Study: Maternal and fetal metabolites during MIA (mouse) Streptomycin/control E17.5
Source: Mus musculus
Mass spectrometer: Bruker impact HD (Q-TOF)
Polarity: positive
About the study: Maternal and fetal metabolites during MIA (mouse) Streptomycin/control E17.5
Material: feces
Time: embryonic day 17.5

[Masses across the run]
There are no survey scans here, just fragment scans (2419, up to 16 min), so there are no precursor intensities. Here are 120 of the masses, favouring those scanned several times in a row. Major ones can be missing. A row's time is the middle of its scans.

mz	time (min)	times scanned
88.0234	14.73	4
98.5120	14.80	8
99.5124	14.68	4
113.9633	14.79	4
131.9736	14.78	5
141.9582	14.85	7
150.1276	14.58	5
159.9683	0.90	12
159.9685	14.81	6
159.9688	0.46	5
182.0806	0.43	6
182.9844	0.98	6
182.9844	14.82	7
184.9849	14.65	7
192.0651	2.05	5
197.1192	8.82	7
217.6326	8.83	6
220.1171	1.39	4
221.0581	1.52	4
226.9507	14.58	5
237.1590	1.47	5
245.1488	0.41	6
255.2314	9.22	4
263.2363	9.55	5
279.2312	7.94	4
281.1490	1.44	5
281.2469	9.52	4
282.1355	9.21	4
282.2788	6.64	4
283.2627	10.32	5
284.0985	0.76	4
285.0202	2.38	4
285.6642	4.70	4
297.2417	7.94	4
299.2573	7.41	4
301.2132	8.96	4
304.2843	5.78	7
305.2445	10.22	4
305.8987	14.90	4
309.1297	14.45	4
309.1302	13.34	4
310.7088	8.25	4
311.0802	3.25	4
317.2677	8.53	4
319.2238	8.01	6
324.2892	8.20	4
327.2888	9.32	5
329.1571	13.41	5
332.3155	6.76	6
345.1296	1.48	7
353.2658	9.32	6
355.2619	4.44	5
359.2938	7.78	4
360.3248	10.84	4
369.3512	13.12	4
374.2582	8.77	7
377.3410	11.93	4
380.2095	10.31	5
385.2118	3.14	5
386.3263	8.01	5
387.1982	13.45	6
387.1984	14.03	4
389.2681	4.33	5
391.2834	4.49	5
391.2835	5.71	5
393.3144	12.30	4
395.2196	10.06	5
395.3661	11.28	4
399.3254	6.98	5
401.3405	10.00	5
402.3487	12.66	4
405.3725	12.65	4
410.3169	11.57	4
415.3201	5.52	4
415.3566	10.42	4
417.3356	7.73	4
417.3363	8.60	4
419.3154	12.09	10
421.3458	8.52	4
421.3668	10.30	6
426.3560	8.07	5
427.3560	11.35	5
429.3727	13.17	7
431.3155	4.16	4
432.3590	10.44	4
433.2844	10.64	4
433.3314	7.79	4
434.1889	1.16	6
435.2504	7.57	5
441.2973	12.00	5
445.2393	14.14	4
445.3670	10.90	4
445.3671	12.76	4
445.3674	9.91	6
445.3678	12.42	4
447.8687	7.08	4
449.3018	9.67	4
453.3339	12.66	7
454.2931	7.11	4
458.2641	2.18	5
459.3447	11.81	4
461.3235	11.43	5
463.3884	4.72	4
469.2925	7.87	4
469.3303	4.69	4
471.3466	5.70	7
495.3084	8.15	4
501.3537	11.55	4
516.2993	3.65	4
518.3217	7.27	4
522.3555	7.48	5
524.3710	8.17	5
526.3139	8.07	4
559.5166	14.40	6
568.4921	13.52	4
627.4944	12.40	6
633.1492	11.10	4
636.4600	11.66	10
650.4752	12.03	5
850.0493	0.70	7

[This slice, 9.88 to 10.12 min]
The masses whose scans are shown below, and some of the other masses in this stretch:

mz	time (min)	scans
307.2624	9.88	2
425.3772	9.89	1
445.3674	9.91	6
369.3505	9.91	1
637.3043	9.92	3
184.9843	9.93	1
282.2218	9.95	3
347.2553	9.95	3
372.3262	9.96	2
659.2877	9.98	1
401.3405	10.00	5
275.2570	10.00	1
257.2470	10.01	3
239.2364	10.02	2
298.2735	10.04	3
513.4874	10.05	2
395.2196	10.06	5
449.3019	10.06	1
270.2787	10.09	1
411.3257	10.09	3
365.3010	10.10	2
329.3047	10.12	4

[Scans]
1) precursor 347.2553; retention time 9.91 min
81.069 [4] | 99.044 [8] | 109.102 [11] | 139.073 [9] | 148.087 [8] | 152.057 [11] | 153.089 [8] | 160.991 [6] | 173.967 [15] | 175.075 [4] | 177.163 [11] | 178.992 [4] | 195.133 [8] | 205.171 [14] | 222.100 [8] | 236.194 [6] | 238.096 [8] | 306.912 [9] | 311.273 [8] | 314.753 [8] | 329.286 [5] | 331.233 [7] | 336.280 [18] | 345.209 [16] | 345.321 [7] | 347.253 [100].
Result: Low-mass fragments fit 99.044 C5H7O2+, 81.069 C6H9+.

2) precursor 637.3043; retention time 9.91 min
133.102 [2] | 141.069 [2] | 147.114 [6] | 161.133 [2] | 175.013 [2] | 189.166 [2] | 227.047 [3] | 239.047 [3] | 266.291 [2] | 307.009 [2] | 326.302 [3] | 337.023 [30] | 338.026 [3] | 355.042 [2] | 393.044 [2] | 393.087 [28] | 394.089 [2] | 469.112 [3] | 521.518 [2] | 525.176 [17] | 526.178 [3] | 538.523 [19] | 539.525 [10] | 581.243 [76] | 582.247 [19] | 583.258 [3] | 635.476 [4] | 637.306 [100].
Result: Tentative composition C33H51O8P2+. (p = 0.58).
Candidates for C33H50O8P2 [M+H]+, with the chance of each:
- 0.28 CC(C)(C)c1ccc(OP2(=O)OCC3(CO2)COP(=O)(Oc2ccc(C(C)(C)C)cc2C(C)(C)C)OC3)c(C(C)(C)C)c1
- 0.72 not listed
Fragment ions:
- 239.047: C11H12O4P+
- 337.023: C11H15O8P2+
- 581.243: C29H43O8P2+ loss of C4H8
- 637.306: C33H51O8P2+ precursor

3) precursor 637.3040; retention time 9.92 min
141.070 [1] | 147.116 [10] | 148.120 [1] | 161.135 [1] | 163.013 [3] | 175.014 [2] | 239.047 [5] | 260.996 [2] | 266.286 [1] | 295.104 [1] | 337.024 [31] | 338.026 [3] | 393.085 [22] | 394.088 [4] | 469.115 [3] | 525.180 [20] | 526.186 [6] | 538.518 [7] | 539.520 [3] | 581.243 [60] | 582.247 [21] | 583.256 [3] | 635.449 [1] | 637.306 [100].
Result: Tentative composition C33H51O8P2+. (p = 0.58).
Candidates for C33H50O8P2 [M+H]+, with the chance of each:
- 0.28 CC(C)(C)c1ccc(OP2(=O)OCC3(CO2)COP(=O)(Oc2ccc(C(C)(C)C)cc2C(C)(C)C)OC3)c(C(C)(C)C)c1
- 0.72 not listed
Fragment ions:
- 147.116: C11H15+
- 239.047: C11H12O4P+
- 337.024: C11H15O8P2+
- 393.085: C15H23O8P2+
- 469.115: C21H27O8P2+
- 525.180: C25H35O8P2+
- 581.243: C29H43O8P2+ loss of C4H8
- 583.256: C29H45O8P2+ loss of C4H6
- 637.306: C33H51O8P2+ precursor

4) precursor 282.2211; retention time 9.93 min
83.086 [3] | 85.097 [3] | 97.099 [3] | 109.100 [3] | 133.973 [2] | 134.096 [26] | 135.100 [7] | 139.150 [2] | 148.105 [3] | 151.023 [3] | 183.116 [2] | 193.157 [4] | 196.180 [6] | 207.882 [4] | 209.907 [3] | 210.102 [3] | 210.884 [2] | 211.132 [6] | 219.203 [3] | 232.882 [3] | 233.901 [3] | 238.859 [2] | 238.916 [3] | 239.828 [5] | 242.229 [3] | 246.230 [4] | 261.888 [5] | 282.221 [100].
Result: Likely formula C20H27N ([M+H]+, ion C20H28N+).

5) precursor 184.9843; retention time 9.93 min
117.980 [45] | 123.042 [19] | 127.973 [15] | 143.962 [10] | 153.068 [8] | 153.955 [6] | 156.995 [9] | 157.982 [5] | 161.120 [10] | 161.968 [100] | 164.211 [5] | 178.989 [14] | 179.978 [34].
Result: Likely inorganic or metal-containing ion. (p = 0.80)

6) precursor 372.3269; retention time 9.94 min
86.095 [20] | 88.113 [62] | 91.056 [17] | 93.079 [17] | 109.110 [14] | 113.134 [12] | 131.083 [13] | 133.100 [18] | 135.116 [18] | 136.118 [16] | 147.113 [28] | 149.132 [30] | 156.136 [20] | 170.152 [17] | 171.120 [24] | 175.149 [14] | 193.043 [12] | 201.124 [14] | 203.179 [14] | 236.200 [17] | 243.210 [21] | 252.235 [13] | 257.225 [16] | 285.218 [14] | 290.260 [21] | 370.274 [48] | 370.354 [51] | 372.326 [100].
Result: Low-mass fragments fit 149.132 C11H17+, 133.100 C10H13+.

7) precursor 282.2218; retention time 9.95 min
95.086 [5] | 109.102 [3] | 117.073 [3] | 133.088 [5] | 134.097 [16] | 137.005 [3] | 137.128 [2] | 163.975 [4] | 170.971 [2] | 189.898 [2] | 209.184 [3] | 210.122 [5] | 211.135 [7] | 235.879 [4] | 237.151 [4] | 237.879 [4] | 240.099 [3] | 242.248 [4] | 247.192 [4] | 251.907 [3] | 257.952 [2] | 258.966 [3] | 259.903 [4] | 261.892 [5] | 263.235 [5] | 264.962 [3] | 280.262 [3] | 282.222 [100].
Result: Tentative composition C20H28N+. A better scan would help confirm this.

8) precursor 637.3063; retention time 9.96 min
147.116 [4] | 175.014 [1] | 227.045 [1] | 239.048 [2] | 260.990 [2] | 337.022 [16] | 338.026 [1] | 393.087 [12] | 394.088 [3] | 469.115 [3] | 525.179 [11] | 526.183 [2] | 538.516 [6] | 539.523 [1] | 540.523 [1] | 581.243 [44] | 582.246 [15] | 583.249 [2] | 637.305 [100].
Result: Tentative composition C33H51O8P2+. (p = 0.58).
Candidates for C33H50O8P2 [M+H]+, with the chance of each:
- 0.29 CC(C)(C)c1ccc(OP2(=O)OCC3(CO2)COP(=O)(Oc2ccc(C(C)(C)C)cc2C(C)(C)C)OC3)c(C(C)(C)C)c1
- 0.71 not listed
Fragment ions:
- 147.116: C11H15+
- 337.022: C11H15O8P2+
- 469.115: C21H27O8P2+
- 525.179: C25H35O8P2+
- 581.243: C29H43O8P2+ loss of C4H8
- 637.305: C33H51O8P2+ precursor

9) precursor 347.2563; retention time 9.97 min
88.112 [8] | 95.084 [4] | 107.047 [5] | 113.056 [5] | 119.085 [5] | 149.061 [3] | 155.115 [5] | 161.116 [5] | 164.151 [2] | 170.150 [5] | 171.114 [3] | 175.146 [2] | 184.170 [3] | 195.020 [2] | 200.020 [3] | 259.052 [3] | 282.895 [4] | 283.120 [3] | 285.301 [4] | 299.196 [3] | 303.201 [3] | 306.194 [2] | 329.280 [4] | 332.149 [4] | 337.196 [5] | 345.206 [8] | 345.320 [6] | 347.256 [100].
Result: Low-mass fragments fit 161.116 C8H17O3+, 119.085 C9H11+, 88.112 C5H14N+.

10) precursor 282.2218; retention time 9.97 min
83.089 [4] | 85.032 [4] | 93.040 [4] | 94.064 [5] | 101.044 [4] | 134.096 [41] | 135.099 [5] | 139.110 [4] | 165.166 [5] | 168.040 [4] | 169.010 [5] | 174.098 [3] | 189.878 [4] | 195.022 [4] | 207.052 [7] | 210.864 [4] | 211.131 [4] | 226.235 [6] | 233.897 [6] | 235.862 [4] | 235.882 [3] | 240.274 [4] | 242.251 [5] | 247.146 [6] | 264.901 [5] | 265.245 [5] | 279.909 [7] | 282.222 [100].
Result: Tentative composition C20H28N+. A better scan would help confirm this.

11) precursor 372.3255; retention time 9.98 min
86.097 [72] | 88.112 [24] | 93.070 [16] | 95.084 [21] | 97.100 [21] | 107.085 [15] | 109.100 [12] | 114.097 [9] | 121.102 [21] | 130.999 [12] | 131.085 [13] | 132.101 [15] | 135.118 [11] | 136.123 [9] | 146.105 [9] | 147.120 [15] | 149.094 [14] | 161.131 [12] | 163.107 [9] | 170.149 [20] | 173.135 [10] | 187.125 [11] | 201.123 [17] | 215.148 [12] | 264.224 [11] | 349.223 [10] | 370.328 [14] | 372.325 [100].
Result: Tentative composition C25H42NO+.

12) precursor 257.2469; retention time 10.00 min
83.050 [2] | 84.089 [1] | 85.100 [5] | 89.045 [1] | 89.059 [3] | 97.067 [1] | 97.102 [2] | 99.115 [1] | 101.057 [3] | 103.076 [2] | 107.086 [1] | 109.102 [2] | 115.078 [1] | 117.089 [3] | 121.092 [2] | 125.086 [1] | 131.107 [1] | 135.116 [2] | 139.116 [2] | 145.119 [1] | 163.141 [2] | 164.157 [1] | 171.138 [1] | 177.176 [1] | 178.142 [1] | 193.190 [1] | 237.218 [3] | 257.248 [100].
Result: Composition C16H33O2+; not identified further. Possibly formed in the source.

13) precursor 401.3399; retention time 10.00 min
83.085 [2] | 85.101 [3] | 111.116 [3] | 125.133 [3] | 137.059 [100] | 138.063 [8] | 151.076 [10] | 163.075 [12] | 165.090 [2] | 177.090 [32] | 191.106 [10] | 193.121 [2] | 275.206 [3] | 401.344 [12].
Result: Composition C27H45O2+; not identified further. (p = 0.99). Likely class: Prenol lipids.
Fragment ions:
- 137.059: C8H9O2+
- 163.075: C10H11O2+
- 177.090: C11H13O2+
- 191.106: C12H15O2+
- 401.344: C27H45O2+ precursor

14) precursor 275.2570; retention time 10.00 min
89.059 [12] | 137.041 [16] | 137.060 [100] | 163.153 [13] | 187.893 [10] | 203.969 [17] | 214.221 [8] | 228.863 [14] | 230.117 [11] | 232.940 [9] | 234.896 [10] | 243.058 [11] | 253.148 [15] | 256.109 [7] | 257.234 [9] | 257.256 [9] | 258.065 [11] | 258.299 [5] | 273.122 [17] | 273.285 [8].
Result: Tentative composition C16H35O3+. This ion alone may not settle the call.

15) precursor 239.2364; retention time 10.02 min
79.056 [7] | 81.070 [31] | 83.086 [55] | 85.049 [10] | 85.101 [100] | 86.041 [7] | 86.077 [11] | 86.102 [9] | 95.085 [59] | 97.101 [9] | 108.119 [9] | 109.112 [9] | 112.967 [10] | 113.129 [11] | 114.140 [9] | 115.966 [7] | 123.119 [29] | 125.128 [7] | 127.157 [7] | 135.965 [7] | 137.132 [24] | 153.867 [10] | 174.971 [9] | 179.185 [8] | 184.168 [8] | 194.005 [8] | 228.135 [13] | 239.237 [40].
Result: Composition C16H31O+; not identified further. Possibly formed in the source. (p = 0.98).
Fragment ions:
- 81.070: C6H9+
- 83.086: C6H11+
- 85.101: C6H13+
- 95.085: C7H11+
- 97.101: C7H13+
- 137.132: C10H17+
- 239.237: C16H31O+ precursor

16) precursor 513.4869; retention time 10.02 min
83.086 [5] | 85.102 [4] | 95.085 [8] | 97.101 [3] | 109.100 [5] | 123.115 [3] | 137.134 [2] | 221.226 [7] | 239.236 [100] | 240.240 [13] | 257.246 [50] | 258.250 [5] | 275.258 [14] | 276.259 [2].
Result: Composition C32H65O4+; not identified further. (p = 1.00). Likely class: Fatty Acyls.
Fragment ions:
- 83.086: C6H11+
- 85.102: C6H13+
- 95.085: C7H11+
- 109.100: C8H13+
- 221.226: C16H29+
- 239.236: C16H31O+
- 257.246: C16H33O2+
- 275.258: C16H35O3+

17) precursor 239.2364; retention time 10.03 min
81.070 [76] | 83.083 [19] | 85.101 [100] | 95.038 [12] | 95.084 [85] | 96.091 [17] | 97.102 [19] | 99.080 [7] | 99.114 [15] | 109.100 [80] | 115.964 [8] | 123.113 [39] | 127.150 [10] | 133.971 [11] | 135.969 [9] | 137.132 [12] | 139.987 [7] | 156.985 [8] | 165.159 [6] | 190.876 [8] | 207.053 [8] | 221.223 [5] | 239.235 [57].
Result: Composition C16H31O+; not identified further. A better scan would help confirm this. (p = 0.96).
Fragment ions:
- 81.070: C6H9+
- 85.101: C6H13+
- 95.084: C7H11+
- 97.102: C7H13+
- 99.080: C6H11O+
- 109.100: C8H13+
- 137.132: C10H17+
- 239.235: C16H31O+ precursor

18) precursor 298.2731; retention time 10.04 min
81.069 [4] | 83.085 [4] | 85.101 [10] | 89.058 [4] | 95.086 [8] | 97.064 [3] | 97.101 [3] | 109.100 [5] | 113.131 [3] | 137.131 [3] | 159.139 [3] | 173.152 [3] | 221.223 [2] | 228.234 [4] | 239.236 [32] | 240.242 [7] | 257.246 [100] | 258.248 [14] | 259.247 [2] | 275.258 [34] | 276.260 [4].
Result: Composition C18H36NO2+; not identified further. (p = 0.95).
Fragment ions:
- 83.085: C6H11+
- 85.101: C6H13+
- 239.236: C16H31O+ loss of C2H5NO
- 257.246: C16H33O2+ loss of C2H3N

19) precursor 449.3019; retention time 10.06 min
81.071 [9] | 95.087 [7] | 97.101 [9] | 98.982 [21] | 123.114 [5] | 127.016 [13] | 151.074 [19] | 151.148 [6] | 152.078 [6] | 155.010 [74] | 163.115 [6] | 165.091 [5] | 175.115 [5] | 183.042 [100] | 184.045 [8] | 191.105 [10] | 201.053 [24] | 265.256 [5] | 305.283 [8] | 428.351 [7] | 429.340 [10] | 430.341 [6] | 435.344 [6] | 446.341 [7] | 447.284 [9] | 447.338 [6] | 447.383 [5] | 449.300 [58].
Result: Tentative composition C23H46O6P+. (p = 0.58).
Candidates for C23H45O6P [M+H]+, with the chance of each:
- 0.10 CCCCCC=CCC=CCCCCCCCCOCC(O)COP(=O)(O)OCC (in silico)
- 0.05 CCCCCCCCC=CCCCCCCCC1OCC(COP(=O)(OC)OC)O1
- 0.85 not listed
Fragment ions:
- 97.101: C7H13+
- 127.016: C2H8O4P+
- 151.074: C9H11O2+
- 151.148: C11H19+
- 155.010: C3H8O5P+
- 165.091: C10H13O2+
- 183.042: C5H12O5P+
- 191.105: C12H15O2+
- 305.283: C21H37O+
- 449.300: C23H46O6P+ precursor

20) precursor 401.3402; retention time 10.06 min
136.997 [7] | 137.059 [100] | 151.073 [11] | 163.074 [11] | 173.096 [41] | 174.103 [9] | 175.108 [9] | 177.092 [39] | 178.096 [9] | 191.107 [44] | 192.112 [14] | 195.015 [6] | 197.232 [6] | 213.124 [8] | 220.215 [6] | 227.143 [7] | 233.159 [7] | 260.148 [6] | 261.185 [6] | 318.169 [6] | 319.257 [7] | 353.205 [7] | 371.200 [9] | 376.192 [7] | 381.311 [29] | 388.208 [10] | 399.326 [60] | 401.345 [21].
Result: Composition C27H45O2+; not identified further. (p = 0.98). Likely class: Prenol lipids. A better scan would help confirm this.
Fragment ions:
- 137.059: C8H9O2+
- 173.096: C12H13O+
- 191.107: C12H15O2+
- 401.345: C27H45O2+ precursor

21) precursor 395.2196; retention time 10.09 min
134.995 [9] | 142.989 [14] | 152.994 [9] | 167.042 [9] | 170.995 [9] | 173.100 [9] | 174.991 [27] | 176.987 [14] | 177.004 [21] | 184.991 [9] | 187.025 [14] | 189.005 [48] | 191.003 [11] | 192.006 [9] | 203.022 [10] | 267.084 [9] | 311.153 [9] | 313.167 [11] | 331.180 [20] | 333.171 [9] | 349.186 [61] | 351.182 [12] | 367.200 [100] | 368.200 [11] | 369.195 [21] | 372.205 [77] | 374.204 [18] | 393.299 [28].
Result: Probably not a sample metabolite as such: iron adduct ion, FeC17H38N3O2Na+. (p = 0.70)

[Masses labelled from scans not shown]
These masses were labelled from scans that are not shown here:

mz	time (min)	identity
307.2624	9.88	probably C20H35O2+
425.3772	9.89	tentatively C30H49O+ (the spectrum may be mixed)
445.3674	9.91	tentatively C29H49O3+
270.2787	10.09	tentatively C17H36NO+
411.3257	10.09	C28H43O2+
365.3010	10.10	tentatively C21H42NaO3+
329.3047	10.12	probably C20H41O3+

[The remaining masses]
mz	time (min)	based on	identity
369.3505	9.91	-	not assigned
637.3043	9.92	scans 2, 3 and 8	tentatively C33H51O8P2+
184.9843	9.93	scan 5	probably an inorganic or metal-containing ion
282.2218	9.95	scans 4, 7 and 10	probably C20H27N [M+H]+
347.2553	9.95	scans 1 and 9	not assigned
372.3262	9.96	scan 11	tentatively C25H42NO+
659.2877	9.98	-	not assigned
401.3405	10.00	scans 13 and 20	C27H45O2+
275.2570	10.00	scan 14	tentatively C16H35O3+
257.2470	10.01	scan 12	probably C16H33O2+
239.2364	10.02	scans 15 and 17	C16H31O+
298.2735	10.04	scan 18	C18H36NO2+
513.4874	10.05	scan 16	C32H65O4+
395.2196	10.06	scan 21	probably an iron adduct ion
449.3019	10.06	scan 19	tentatively C23H46O6P+